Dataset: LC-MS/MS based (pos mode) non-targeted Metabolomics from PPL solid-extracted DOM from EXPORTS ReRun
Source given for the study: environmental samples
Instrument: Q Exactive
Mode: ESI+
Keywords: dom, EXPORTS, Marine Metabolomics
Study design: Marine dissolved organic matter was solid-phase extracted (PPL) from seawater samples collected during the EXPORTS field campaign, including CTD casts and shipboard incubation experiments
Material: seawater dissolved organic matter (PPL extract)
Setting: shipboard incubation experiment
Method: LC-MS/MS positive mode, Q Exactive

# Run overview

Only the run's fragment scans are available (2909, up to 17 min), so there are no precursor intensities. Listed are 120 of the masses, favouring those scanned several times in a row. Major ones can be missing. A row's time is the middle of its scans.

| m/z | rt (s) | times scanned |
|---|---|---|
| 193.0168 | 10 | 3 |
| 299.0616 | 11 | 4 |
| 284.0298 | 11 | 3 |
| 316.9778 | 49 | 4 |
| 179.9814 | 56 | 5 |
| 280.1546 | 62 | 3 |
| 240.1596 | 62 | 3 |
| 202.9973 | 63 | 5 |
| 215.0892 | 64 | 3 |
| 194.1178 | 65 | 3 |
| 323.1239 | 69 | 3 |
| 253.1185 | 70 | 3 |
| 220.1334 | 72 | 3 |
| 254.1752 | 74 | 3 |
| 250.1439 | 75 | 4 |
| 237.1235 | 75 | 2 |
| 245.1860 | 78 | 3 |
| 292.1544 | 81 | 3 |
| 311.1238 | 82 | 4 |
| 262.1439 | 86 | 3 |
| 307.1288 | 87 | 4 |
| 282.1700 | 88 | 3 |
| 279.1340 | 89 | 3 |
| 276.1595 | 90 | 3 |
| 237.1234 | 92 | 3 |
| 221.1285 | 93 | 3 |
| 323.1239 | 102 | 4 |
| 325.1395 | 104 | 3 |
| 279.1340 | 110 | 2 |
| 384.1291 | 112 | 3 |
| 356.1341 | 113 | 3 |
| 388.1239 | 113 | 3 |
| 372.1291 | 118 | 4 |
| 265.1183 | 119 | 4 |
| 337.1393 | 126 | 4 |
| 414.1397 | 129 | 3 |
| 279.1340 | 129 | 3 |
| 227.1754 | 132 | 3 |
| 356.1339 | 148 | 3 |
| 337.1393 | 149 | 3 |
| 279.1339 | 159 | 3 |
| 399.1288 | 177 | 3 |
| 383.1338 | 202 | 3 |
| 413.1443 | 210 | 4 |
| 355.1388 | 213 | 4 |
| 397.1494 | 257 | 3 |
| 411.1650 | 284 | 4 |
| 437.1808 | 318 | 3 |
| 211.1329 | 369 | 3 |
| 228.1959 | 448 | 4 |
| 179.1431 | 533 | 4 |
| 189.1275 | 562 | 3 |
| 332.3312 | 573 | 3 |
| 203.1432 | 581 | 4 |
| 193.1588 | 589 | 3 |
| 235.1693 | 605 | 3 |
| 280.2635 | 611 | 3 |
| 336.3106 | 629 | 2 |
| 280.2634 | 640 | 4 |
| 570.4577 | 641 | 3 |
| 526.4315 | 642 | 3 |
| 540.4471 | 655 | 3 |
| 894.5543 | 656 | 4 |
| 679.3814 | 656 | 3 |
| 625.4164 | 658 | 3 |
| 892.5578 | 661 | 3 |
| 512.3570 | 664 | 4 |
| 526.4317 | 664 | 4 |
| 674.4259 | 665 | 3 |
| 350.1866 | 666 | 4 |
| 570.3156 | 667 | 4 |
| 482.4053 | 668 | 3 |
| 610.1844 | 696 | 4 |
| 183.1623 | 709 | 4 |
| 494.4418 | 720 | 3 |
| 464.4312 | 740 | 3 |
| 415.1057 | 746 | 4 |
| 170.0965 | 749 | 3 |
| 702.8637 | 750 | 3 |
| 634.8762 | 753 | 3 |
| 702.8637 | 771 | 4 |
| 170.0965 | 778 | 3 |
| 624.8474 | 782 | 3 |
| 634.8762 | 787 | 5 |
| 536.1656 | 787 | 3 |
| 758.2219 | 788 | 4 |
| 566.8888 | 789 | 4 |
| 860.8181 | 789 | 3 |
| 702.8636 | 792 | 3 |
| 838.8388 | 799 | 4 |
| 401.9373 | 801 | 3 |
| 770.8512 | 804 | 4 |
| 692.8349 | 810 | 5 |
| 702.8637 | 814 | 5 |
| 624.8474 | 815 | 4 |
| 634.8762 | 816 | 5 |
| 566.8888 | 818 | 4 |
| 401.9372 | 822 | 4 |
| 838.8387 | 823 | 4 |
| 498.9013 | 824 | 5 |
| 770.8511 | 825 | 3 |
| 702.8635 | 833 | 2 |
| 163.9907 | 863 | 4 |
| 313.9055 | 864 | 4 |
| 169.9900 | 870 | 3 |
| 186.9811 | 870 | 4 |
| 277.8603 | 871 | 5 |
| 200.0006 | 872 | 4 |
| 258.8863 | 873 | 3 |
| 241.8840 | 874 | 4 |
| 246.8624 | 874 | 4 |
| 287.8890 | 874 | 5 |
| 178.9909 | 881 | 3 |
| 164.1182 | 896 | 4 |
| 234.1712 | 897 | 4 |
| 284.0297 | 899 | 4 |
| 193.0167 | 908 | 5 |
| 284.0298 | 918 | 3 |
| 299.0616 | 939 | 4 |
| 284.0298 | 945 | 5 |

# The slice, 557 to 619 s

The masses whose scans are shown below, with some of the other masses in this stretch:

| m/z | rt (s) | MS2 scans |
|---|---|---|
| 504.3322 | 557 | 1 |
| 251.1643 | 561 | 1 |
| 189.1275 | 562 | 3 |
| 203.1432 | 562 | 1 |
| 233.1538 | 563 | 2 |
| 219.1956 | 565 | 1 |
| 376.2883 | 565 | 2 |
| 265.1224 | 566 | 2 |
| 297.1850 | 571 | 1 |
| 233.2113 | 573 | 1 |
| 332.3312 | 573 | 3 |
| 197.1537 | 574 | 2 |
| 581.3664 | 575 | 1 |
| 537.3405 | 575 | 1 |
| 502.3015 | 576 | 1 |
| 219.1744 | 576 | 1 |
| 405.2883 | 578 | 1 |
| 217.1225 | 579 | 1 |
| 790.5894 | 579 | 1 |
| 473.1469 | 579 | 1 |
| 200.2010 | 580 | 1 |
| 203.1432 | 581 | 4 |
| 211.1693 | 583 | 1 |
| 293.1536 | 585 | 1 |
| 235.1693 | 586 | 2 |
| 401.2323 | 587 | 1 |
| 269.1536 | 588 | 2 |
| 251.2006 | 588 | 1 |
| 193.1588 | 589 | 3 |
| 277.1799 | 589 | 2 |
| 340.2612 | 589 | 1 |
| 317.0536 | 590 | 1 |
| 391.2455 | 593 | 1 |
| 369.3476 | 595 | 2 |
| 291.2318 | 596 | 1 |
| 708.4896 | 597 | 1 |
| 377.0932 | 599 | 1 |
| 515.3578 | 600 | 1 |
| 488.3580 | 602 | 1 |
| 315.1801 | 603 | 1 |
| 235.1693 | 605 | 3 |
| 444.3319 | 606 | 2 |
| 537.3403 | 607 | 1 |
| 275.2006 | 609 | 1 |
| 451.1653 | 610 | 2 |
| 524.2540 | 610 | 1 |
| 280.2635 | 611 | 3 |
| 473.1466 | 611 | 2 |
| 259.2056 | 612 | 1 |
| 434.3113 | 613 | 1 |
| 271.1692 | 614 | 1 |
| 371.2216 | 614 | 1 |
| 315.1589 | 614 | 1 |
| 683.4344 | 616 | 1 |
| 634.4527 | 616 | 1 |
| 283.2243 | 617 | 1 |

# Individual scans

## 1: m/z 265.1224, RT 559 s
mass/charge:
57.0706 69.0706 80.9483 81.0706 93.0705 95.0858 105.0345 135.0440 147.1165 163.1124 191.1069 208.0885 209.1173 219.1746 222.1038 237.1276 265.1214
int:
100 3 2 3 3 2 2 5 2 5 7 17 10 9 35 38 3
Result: Best ion formula, uncertain: C18H17O2+.
Peak assignments: 57.0706: C4H9+; 135.0440: C8H7O2+; 208.0885: C15H12O+•; 222.1038: C16H14O+•; 237.1276: C17H17O+; 265.1214: C18H17O2+ precursor

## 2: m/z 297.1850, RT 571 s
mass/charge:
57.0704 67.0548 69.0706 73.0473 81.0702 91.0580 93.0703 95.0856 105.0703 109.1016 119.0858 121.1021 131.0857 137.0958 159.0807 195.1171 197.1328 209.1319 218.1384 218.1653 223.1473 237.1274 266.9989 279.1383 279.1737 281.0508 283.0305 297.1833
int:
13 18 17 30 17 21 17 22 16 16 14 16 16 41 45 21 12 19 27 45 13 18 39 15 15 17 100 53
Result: Low-mass fragments fit 131.0857 C10H11+, 119.0858 C9H11+, 109.1016 C8H13+, 105.0703 C8H9+, 95.0856 C7H11+, 93.0703 C7H9+, 81.0702 C6H9+, 67.0548 C5H7+, 57.0704 C4H9+. No formula scored well. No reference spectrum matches.

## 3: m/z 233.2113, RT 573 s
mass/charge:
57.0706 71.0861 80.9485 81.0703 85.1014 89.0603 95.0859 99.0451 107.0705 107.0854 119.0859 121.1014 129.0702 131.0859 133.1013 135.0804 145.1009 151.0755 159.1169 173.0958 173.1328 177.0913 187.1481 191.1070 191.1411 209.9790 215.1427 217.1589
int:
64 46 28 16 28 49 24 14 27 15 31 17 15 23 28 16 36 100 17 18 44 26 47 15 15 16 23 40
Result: Best ion formula, uncertain: C13H29O3+. The call may need more than this one scan.

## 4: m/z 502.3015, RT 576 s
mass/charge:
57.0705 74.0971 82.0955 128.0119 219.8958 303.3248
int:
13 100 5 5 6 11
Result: Low-mass fragments fit 74.0971 C4H12N+, 57.0705 C4H9+. Formula candidates: C25H44NO9+, score 0.34. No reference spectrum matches.

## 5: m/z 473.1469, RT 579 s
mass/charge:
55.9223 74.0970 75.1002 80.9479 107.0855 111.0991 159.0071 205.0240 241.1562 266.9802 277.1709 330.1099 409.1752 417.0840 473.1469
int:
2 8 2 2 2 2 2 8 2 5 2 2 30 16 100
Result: Low-mass fragments fit 107.0855 C8H11+, 74.0970 C4H12N+. No formula scored well. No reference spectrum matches.

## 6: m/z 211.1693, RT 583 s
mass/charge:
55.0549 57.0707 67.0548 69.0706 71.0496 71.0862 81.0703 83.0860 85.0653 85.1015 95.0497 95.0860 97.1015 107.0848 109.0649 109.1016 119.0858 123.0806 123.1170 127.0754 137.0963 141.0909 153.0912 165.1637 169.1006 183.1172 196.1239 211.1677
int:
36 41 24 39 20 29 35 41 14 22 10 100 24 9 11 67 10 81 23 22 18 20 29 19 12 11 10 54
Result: Neutral losses: CH2O2 to 165.1637. Formula candidates: C13H23O2+, score 0.90. Assuming C13H23O2+: fragment formulas: 165.1637 C12H21+, 153.0912 C9H13O2+, 141.0909 C8H13O2+, 137.0963 C9H13O+, 127.0754 C7H11O2+, 123.1170 C9H15+, 123.0806 C8H11O+, 109.1016 C8H13+, 109.0649 C7H9O+, 107.0848 C8H11+, 97.1015 C7H13+, 95.0860 C7H11+, 95.0497 C6H7O+, 85.1015 C6H13+, 85.0653 C5H9O+, 83.0860 C6H11+, 81.0703 C6H9+, 71.0862 C5H11+, 71.0496 C4H7O+, 69.0706 C5H9+, 67.0548 C5H7+, 57.0707 C4H9+, 55.0549 C4H7+. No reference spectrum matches.

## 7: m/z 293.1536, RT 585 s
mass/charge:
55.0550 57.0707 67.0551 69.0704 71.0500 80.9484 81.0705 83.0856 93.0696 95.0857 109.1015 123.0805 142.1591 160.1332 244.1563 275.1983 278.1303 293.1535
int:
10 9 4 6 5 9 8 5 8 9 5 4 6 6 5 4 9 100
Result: Best ion formula, uncertain: C20H21O2+.
Peak assignments: 55.0550: C4H7+; 57.0707: C4H9+; 67.0551: C5H7+; 69.0704: C5H9+; 71.0500: C4H7O+; 81.0705: C6H9+; 83.0856: C6H11+; 93.0696: C7H9+; 95.0857: C7H11+; 109.1015: C8H13+; 123.0805: C8H11O+; 278.1303: C19H18O2+•; 293.1535: C20H21O2+ precursor

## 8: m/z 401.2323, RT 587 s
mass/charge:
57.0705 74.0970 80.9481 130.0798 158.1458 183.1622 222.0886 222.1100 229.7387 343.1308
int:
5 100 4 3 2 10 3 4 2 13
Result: The ion is C24H33O5+. This scan alone may not settle the call. Much of the strong signal is not assigned to this ion.

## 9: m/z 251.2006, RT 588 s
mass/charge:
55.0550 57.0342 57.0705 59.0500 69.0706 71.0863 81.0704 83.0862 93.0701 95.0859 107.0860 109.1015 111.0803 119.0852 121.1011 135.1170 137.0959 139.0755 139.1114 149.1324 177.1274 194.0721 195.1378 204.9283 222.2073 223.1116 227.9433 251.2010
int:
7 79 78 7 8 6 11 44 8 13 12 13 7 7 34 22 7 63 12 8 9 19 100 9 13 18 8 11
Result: Ion C16H27O2+, likely [M+H]+ of C16H26O2; structure open.
Peak assignments: 55.0550: C4H7+; 57.0342: C3H5O+; 57.0705: C4H9+; 59.0500: C3H7O+; 69.0706: C5H9+; 71.0863: C5H11+; 81.0704: C6H9+; 83.0862: C6H11+; 93.0701: C7H9+; 95.0859: C7H11+; 107.0860: C8H11+; 109.1015: C8H13+; 111.0803: C7H11O+; 119.0852: C9H11+; 121.1011: C9H13+; 135.1170: C10H15+; 137.0959: C9H13O+; 139.0755: C8H11O2+; 139.1114: C9H15O+; 149.1324: C11H17+; 177.1274: C12H17O+; 195.1378: C12H19O2+; 251.2010: C16H27O2+ precursor

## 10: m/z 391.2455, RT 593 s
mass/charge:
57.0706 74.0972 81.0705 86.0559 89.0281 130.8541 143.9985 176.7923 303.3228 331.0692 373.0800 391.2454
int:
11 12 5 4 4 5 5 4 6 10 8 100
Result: Best ion formula, uncertain: C21H36NaO5+. Another ion of the same compound would help confirm this.

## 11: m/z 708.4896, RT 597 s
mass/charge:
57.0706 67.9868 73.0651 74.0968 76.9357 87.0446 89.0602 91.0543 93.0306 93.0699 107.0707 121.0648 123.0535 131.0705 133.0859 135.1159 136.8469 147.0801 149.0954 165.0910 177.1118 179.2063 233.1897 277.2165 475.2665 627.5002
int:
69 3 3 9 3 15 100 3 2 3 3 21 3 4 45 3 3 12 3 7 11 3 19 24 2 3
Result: Likely Octoxynol-11, CC(C)(C)CC(C)(C)c1ccc(OCCOCCOCCOCCOCCOCCOCCOCCOCCOCCOCCO)cc1 (C36H66O12, [M+NH4]+). Class: Benzene and substituted derivatives.
Possible structures for C36H66O12 [M+NH4]+ (probability): Octoxynol-11, CC(C)(C)CC(C)(C)c1ccc(OCCOCCOCCOCCOCCOCCOCCOCCOCCOCCOCCO)cc1, p=0.75; CCCCCCCCc1ccc(OCCOCCOCCOCCOCCOCCOCCOCCOCCOCCOCCO)cc1, p=0.03; not listed, p=0.22
Peak assignments: 57.0706: C4H9+; 87.0446: C4H7O2+; 89.0602: C4H9O2+; 121.0648: C8H9O+; 131.0705: C6H11O3+; 133.0859: C6H13O3+; 147.0801: C10H11O+; 165.0910: C10H13O2+; 177.1118: C8H17O4+; 233.1897: C16H25O+; 277.2165: C18H29O2+

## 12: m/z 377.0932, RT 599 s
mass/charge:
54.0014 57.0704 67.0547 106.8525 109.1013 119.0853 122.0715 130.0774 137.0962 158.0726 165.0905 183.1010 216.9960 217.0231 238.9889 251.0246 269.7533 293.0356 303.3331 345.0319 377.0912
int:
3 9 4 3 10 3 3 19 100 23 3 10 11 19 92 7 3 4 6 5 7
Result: Low-mass fragments fit 137.0962 C9H13O+, 109.1013 C8H13+, 57.0704 C4H9+. No formula scored well. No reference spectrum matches.

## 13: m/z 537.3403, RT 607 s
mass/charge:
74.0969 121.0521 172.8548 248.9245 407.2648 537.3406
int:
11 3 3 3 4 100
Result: Best ion formula, uncertain: C28H50NaO8+. Another ion of the same compound would help confirm this.

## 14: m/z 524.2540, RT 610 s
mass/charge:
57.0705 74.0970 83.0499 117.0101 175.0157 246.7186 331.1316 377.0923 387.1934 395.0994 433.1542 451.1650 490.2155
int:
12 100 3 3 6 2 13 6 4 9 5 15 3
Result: Low-mass fragments fit 74.0970 C4H12N+, 57.0705 C4H9+. No formula scored well. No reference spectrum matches.

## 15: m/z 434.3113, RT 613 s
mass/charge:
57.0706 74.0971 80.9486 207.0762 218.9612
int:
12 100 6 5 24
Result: The ion is C22H44NO7+.
Possible structures for C22H43NO7 [M+H]+ (probability): CCCCCCCCCCC(C(=O)NCCCC)C1(O)OC(CO)C(O)C(O)C1O, p=0.14; not listed, p=0.86
Peak assignments: 57.0706: C4H9+; 74.0971: C4H12N+

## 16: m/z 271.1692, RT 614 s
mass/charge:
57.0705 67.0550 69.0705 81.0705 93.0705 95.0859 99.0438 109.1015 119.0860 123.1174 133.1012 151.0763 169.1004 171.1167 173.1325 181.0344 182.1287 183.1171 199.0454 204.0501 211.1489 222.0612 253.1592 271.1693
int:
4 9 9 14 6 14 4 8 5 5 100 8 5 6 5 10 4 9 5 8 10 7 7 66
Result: The ion is C18H23O2+.
Peak assignments: 57.0705: C4H9+; 67.0550: C5H7+; 69.0705: C5H9+; 81.0705: C6H9+; 93.0705: C7H9+; 95.0859: C7H11+; 99.0438: C5H7O2+; 109.1015: C8H13+; 119.0860: C9H11+; 123.1174: C9H15+; 133.1012: C10H13+; 151.0763: C9H11O2+; 171.1167: C13H15+; 173.1325: C13H17+; 183.1171: C14H15+; 211.1489: C16H19+; 253.1592: C18H21O+; 271.1693: C18H23O2+ precursor

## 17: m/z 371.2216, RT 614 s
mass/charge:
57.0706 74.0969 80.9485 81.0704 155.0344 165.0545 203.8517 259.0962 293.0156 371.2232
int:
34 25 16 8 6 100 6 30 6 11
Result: Ion C23H31O4+, likely [M+H]+ of C23H30O4; structure open.
Possible structures for C23H30O4 [M+H]+ (probability): COc1ccc(C(=O)c2cc(C(C)(C)C)c(O)c(C(C)(C)C)c2)cc1OC, p=0.05; COc1ccc(C(=O)Oc2ccc(C(C)(C)C)cc2C(C)(C)C)cc1OC (in silico), p=0.04; COc1ccc(OC)c(C(=O)c2cc(C(C)(C)C)c(O)c(C(C)(C)C)c2)c1 (in silico), p=0.04; COc1ccc(C(=O)Oc2ccc(C(C)(C)CC(C)(C)C)cc2)cc1OC (in silico), p=0.03; not listed, p=0.84
Peak assignments: 57.0706: C4H9+; 81.0704: C6H9+; 155.0344: C7H7O4+; 165.0545: C9H9O3+; 259.0962: C15H15O4+; 371.2232: C23H31O4+ precursor

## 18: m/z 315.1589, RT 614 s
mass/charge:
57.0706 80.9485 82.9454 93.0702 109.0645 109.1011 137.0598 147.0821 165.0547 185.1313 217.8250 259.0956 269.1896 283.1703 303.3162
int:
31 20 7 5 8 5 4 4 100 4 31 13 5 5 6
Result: Ion C19H23O4+, likely [M+H]+ of C19H22O4; structure open.
Peak assignments: 57.0706: C4H9+; 93.0702: C7H9+; 109.0645: C7H9O+; 109.1011: C8H13+; 137.0598: C8H9O2+; 165.0547: C9H9O3+

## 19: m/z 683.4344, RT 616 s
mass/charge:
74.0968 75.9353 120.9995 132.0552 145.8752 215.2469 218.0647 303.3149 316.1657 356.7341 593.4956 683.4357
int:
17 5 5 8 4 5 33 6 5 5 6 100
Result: The ion is C35H64NaO11+. Another ion of the same compound would help confirm this.

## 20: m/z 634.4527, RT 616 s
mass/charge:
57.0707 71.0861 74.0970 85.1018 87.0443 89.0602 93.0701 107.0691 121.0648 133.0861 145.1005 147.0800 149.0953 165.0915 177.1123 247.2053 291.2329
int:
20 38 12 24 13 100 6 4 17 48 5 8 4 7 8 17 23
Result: The ion is C33H64NO10+.
Peak assignments: 57.0707: C4H9+; 71.0861: C5H11+; 85.1018: C6H13+; 87.0443: C4H7O2+; 89.0602: C4H9O2+; 93.0701: C7H9+; 121.0648: C8H9O+; 133.0861: C6H13O3+; 147.0800: C10H11O+; 165.0915: C10H13O2+; 177.1123: C8H17O4+; 291.2329: C19H31O2+

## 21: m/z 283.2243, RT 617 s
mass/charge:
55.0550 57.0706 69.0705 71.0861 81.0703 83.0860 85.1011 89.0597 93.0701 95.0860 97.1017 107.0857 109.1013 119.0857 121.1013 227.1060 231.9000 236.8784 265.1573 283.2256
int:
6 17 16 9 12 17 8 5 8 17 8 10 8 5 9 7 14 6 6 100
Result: Ion C15H32NaO3+, likely [M+Na]+ of C15H32O3; structure open. Another ion of the same compound would help confirm this.
Peak assignments: 55.0550: C4H7+; 57.0706: C4H9+; 69.0705: C5H9+; 71.0861: C5H11+; 81.0703: C6H9+; 83.0860: C6H11+; 85.1011: C6H13+; 93.0701: C7H9+; 95.0860: C7H11+; 97.1017: C7H13+; 107.0857: C8H11+; 109.1013: C8H13+; 121.1013: C9H13+; 283.2256: C15H32NaO3+ precursor

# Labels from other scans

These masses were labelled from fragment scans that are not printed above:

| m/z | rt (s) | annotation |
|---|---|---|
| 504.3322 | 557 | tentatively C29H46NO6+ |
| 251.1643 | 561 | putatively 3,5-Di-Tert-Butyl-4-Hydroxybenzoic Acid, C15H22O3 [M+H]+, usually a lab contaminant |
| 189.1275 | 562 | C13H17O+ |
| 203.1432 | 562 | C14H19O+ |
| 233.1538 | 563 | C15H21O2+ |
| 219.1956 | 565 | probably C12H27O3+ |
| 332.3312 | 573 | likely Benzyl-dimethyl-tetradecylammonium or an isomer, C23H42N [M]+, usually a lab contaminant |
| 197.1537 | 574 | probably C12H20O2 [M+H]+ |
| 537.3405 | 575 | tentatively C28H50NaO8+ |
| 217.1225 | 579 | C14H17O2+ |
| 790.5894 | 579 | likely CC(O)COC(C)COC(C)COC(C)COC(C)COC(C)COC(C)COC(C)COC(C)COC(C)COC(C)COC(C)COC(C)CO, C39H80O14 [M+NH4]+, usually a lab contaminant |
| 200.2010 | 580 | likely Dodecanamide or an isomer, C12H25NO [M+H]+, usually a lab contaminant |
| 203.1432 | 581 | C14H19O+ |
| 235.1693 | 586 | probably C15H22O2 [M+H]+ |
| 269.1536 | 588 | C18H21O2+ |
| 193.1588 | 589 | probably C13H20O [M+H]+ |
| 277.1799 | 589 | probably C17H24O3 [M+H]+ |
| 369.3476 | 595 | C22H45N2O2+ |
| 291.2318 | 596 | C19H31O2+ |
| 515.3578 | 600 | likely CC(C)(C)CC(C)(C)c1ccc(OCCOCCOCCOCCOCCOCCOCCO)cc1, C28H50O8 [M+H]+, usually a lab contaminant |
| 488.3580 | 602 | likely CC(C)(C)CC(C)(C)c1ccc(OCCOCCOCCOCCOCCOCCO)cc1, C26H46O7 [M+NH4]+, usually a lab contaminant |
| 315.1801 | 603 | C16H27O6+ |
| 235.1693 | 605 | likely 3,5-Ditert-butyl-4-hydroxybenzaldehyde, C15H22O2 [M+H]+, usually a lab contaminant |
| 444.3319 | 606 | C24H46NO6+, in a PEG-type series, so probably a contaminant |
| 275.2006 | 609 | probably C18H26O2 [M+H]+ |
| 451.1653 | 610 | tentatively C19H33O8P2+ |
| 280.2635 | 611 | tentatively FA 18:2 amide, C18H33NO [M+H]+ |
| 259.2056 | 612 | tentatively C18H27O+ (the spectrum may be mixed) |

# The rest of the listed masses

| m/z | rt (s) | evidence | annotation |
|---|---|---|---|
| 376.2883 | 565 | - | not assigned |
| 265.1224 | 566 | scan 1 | tentatively C18H17O2+ |
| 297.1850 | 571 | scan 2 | not assigned |
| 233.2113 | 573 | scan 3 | tentatively C13H29O3+ |
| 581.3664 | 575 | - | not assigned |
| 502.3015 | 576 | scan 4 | not assigned |
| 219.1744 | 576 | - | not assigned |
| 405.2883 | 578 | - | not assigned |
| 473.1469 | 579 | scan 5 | not assigned |
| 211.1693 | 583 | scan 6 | not assigned |
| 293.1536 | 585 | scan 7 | tentatively C20H21O2+ |
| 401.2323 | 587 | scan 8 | probably C24H33O5+ (the spectrum may be mixed) |
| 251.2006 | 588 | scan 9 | probably C16H26O2 [M+H]+ |
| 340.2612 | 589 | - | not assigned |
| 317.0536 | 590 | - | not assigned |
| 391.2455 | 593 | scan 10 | tentatively C21H36NaO5+ |
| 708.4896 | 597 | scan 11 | likely Octoxynol-11, C36H66O12 [M+NH4]+, usually a lab contaminant |
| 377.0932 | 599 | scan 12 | not assigned |
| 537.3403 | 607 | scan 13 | tentatively C28H50NaO8+ |
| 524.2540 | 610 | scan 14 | not assigned |
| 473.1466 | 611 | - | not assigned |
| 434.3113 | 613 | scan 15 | C22H44NO7+ |
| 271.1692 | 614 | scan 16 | C18H23O2+ |
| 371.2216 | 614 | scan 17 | probably C23H30O4 [M+H]+ |
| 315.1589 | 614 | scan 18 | probably C19H22O4 [M+H]+ |
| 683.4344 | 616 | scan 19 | probably C35H64NaO11+ |
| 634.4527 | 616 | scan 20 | C33H64NO10+ |
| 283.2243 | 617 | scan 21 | probably C15H32O3 [M+Na]+ |